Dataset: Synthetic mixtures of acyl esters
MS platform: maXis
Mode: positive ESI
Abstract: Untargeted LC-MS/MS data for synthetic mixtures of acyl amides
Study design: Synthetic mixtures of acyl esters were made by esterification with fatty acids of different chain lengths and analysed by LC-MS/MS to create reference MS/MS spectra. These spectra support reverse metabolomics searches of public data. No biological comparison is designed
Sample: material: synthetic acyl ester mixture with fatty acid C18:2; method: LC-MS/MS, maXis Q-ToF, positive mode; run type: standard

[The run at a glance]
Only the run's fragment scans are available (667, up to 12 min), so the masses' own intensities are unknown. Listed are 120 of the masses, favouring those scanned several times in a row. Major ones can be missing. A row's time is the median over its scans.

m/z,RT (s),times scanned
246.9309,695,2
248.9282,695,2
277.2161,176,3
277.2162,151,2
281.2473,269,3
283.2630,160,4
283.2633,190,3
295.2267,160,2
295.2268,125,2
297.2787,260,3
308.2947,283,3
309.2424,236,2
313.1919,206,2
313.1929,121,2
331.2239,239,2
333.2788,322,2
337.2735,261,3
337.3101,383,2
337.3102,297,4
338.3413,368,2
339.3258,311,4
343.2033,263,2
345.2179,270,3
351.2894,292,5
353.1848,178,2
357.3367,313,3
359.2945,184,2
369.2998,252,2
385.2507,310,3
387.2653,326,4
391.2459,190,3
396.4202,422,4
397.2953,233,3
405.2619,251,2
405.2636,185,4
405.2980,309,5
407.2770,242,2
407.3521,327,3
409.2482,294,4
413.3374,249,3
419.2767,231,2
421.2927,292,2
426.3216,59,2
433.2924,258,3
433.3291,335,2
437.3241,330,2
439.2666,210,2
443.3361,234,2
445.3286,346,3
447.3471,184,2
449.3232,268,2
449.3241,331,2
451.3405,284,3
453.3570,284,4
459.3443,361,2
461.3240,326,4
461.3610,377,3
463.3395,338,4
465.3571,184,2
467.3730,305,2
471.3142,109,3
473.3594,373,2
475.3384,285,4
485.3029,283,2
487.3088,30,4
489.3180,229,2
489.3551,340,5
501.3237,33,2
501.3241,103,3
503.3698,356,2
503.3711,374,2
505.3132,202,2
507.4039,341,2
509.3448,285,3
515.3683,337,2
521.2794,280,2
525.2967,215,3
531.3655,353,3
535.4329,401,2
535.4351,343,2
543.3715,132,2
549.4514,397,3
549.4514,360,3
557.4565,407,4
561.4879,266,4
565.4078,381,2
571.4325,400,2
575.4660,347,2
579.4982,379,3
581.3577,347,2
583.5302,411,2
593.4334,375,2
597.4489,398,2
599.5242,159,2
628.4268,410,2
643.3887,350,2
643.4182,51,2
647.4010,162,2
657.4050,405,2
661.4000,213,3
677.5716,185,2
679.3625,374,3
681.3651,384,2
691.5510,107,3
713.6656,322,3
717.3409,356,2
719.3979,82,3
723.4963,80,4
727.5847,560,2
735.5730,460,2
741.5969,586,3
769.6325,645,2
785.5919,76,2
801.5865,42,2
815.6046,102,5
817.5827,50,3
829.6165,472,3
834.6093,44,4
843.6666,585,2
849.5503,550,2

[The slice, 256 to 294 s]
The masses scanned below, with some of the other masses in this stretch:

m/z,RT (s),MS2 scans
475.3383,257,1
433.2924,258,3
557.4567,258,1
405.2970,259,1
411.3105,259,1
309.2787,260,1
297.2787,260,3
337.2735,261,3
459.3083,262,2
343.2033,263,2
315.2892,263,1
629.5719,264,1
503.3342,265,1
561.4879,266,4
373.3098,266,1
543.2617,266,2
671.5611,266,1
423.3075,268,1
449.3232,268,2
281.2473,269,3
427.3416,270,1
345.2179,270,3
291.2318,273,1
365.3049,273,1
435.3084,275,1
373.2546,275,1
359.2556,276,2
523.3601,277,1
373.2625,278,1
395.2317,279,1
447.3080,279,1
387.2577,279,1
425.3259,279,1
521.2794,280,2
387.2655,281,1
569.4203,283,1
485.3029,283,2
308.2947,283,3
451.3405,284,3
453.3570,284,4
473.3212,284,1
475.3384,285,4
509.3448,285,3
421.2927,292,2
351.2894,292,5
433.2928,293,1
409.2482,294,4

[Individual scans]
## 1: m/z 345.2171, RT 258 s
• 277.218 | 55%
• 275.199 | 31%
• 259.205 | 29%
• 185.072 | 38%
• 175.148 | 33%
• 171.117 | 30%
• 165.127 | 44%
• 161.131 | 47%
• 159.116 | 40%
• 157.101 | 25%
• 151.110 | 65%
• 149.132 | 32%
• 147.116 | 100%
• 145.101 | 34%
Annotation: By mass alone: 171.117 C13H15+, 157.101 C12H13+.

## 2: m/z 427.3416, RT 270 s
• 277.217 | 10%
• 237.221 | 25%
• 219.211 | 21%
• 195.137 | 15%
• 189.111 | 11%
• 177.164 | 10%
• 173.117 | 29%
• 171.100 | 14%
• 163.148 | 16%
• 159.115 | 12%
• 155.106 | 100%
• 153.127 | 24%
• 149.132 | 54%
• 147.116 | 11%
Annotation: Tentative composition C25H47O5+.
Annotated peaks:
- 155.106 = C9H15O2+
- 171.100 = C9H15O3+
- 173.117 = C9H17O3+
- 177.164 = C13H21+
- 189.111 = C9H17O4+
- 195.137 = C12H19O2+
- 219.211 = C16H27+
- 237.221 = C16H29O+

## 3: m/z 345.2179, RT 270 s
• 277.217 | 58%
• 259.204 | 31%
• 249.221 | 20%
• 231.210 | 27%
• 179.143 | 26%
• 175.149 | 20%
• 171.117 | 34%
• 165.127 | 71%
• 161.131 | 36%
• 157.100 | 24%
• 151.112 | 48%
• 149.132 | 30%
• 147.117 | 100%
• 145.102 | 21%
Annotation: Candidate ion formulas, none certain: C20H29N2O3+, score 0.39. By mass alone: 171.117 C13H15+.

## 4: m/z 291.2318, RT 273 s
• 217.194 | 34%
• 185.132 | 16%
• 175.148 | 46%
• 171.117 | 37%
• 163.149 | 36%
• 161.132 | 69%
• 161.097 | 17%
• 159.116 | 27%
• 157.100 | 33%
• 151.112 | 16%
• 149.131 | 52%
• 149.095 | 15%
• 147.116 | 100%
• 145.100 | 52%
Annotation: Ion formula C19H31O2+; adduct and structure open.
Annotated peaks:
- 161.097 = C11H13O+
- 217.194 = C16H25+

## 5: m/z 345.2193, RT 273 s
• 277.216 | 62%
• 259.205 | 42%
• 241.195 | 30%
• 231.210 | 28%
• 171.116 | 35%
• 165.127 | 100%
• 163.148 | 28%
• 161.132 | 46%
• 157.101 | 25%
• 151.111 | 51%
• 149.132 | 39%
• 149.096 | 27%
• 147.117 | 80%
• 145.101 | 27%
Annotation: Candidate ion formulas, none certain: C18H34O4P+, score 0.13. By mass alone: 171.116 C13H15+, 157.101 C12H13+, 149.096 C10H13O+.

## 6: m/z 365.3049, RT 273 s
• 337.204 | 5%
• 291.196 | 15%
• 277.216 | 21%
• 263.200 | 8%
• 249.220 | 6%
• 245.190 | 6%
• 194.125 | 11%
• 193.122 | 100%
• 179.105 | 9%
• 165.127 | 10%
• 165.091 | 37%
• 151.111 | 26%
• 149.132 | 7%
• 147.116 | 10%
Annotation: Tentative composition C23H41O3+.
Annotated peaks:
- 165.091 = C10H13O2+
- 193.122 = C12H17O2+
- 249.220 = C17H29O+
- 263.200 = C17H27O2+

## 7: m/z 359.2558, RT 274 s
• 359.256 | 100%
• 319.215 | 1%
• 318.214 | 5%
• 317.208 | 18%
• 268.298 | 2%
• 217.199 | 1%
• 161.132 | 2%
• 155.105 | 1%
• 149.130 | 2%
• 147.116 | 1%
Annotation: Ion C21H36NaO3+, likely [M+Na]+ of C21H36O3; structure open.
Annotated peaks:
- 155.105 = C9H15O2+
- 317.208 = C18H30NaO3+
- 359.256 = C21H36NaO3+ (precursor)

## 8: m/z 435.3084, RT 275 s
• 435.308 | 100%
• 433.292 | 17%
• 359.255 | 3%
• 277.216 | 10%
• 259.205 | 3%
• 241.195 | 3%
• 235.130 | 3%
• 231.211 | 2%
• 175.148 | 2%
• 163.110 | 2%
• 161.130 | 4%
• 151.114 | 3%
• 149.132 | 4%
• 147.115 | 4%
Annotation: Ion C24H44NaO5+, likely [M+Na]+ of C24H44O5; structure open. Class: Fatty Acyls. Another ion of the same compound would help confirm this.
Annotated peaks:
- 235.130 = C12H20NaO3+
- 359.255 = C21H36NaO3+
- 435.308 = C24H44NaO5+ (precursor)

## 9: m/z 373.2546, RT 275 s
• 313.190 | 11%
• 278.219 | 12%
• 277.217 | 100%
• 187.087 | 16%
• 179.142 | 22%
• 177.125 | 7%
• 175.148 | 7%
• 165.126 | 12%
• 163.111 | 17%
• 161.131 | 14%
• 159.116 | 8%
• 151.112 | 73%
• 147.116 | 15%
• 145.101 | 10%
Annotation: Unassigned.

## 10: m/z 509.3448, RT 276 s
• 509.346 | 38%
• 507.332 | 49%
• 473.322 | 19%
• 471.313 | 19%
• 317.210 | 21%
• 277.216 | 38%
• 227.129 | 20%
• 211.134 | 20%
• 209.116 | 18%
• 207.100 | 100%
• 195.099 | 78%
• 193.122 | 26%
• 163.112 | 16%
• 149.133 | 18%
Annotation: Precursor loses 2 H2O to 473.322.

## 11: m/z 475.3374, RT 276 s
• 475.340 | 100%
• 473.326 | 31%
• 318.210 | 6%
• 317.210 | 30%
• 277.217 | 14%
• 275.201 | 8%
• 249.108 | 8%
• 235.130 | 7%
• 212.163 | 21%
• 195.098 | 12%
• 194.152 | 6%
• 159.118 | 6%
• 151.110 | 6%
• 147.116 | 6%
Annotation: Tentative composition C27H48NaO5+. Another ion of the same compound would help confirm this.

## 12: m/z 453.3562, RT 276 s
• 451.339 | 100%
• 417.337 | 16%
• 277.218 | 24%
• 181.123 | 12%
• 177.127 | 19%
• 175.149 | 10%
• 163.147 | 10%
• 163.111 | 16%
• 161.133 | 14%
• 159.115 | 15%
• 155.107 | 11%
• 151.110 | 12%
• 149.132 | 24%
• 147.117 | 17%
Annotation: Tentative composition C27H49O5+.

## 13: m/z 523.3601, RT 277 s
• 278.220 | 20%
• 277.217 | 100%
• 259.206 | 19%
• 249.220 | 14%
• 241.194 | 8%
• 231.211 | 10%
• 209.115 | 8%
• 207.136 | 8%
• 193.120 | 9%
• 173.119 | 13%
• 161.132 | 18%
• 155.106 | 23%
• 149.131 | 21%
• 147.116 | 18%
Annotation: By mass alone: 155.106 C9H15O2+.

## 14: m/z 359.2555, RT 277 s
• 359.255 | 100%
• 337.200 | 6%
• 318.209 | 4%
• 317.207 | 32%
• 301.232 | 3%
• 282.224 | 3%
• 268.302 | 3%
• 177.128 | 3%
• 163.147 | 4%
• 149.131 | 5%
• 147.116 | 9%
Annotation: Ion C21H36NaO3+, likely [M+Na]+ of C21H36O3; structure open.
Annotated peaks:
- 317.207 = C18H30NaO3+
- 359.255 = C21H36NaO3+ (precursor)

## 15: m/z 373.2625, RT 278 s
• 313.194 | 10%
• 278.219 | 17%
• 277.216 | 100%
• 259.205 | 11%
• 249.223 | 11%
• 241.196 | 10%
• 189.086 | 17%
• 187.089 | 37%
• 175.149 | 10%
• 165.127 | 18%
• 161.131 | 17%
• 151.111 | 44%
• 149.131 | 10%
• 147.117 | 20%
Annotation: Not annotated.

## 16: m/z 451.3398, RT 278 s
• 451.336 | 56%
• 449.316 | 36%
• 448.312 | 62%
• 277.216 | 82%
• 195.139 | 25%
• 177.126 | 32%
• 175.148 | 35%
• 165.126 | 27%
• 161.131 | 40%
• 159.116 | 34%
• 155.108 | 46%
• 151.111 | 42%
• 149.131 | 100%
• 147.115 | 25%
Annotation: Unassigned.

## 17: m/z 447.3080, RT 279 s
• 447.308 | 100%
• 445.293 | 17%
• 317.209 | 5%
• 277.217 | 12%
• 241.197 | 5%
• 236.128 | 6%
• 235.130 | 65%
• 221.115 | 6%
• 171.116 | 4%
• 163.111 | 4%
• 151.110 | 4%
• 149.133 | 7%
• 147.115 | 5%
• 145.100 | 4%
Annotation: Tentative composition C25H44NaO5+.
Annotated peaks:
- 171.116 = C13H15+
- 221.115 = C11H18NaO3+
- 235.130 = C12H20NaO3+
- 317.209 = C18H30NaO3+
- 447.308 = C25H44NaO5+ (precursor)

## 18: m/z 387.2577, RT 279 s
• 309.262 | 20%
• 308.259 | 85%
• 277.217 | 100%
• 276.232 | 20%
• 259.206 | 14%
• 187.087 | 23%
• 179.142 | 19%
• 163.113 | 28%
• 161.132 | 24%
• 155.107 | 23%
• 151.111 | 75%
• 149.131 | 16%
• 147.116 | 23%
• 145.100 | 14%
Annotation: No annotation.

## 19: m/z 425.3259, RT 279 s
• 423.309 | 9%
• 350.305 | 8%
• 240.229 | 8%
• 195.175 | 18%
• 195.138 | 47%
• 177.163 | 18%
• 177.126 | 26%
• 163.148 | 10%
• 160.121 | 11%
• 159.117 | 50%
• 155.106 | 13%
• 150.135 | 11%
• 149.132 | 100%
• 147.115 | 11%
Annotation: Tentative composition C25H45O5+.
Annotated peaks:
- 155.106 = C9H15O2+
- 177.163 = C13H21+
- 195.138 = C12H19O2+

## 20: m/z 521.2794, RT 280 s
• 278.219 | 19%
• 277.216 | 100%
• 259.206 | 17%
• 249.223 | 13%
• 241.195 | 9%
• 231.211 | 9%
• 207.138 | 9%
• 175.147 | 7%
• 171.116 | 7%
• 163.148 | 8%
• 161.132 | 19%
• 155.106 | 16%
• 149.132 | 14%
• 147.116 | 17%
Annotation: By mass alone: 171.116 C13H15+.

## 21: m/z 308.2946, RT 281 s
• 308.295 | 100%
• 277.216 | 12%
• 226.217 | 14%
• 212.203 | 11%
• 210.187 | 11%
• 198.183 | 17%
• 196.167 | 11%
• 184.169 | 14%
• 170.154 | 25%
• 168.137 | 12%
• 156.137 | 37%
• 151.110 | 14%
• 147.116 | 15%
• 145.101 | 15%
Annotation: By mass alone: 170.154 C10H20NO+.

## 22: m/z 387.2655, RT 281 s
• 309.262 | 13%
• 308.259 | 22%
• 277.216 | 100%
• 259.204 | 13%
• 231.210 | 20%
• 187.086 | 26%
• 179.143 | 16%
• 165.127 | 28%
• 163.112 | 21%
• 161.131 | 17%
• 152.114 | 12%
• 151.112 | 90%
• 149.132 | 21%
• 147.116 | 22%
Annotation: No confident match or formula.

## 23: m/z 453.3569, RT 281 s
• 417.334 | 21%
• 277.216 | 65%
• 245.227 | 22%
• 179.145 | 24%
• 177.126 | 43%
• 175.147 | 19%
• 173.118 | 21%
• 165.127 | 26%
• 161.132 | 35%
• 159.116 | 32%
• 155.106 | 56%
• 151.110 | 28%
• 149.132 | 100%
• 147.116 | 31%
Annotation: Ion C27H49O5+, likely [M+H]+ of C27H48O5; structure open.
Annotated peaks:
- 155.106 = C9H15O2+
- 245.227 = C18H29+
- 417.334 = C27H45O3+

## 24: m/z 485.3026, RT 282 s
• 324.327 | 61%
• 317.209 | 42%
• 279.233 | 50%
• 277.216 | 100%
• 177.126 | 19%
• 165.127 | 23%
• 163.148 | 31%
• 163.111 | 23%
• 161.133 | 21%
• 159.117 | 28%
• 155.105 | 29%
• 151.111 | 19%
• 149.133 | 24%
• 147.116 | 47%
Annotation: Unassigned.

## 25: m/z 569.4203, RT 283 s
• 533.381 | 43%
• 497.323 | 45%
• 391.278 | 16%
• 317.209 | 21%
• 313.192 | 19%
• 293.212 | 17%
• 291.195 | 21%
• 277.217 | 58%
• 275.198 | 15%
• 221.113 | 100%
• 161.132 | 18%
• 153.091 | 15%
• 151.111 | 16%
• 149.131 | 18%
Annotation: By mass alone: 153.091 C9H13O2+.

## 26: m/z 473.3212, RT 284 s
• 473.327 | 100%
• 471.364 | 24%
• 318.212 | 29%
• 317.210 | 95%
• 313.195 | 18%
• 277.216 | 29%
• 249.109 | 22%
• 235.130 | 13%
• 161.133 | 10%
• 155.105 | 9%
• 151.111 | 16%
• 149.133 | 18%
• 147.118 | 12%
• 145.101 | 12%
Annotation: Unknown.

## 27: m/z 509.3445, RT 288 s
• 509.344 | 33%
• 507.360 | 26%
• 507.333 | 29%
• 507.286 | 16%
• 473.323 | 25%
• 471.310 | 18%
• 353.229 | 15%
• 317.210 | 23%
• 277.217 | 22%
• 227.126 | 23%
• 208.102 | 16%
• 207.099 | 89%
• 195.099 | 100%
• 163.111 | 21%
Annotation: Precursor loses 2 H2O to 473.323.

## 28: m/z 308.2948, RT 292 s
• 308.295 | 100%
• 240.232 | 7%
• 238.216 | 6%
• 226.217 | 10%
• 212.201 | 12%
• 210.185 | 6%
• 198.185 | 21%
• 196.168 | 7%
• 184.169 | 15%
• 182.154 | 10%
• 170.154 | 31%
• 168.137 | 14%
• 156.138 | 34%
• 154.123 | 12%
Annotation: A weak lead: FA 18:2 amide of dimethylamine, C20H37NO, [M+H]+.
Annotated peaks:
- 154.123 = C9H16NO+
- 156.138 = C9H18NO+
- 170.154 = C10H20NO+
- 182.154 = C11H20NO+
- 184.169 = C11H22NO+
- 198.185 = C12H24NO+
- 210.185 = C13H24NO+
- 212.201 = C13H26NO+
- 226.217 = C14H28NO+
- 238.216 = C15H28NO+
- 240.232 = C15H30NO+
- 308.295 = C20H38NO+ (precursor)

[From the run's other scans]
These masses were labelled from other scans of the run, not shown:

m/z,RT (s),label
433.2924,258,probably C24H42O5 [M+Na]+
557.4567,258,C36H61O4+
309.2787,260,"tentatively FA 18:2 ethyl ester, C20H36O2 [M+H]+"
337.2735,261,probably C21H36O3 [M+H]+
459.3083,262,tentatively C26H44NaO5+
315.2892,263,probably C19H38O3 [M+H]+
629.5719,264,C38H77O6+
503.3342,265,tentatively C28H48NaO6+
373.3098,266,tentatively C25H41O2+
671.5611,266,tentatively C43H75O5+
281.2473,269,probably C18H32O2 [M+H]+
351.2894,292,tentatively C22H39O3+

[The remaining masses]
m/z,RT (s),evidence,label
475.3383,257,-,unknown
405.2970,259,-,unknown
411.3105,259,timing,probably [M+H]+ of the molecule that gives 433.2924 (C24H42O5)
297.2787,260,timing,probably [M+H-H2O]+ of the molecule that gives 315.2892 (C19H38O3)
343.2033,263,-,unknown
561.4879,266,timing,probably [2M+H]+ of the molecule that gives 281.2473 (C18H32O2)
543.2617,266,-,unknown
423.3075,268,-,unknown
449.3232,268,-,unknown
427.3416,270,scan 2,tentatively C25H47O5+
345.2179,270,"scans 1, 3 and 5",unknown
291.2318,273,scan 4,C19H31O2+
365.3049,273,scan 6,tentatively C23H41O3+
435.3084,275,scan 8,probably C24H44O5 [M+Na]+
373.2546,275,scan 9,unknown
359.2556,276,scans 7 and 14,probably C21H36O3 [M+Na]+
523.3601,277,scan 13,unknown
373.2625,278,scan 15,unknown
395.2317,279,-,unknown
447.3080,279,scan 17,tentatively C25H44NaO5+
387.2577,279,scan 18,unknown
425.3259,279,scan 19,tentatively C25H45O5+
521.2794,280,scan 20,unknown
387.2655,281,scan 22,unknown
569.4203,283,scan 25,unknown
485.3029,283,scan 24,unknown
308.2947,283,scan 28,"tentatively FA 18:2 amide of dimethylamine, C20H37NO [M+H]+"
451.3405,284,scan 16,unknown
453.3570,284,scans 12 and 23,probably C27H48O5 [M+H]+
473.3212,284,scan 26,unknown
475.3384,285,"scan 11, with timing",probably [M+Na]+ of the molecule that gives 453.3570 (C27H48O5)
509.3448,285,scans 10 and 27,unknown
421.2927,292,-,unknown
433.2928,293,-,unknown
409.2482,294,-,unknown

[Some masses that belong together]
- At 258 s, 2 masses probably come from one molecule, C24H42O5: 433.2924 [M+Na]+ and 411.3105 [M+H]+.
- At 263 s, 2 masses probably come from one molecule, C19H38O3: 315.2892 [M+H]+ and 297.2787 [M+H-H2O]+.
- At 269 s, 2 masses probably come from one molecule, C18H32O2: 281.2473 [M+H]+ and 561.4879 [2M+H]+.
- At 284 s, 2 masses probably come from one molecule, C27H48O5: 453.3570 [M+H]+ and 475.3384 [M+Na]+.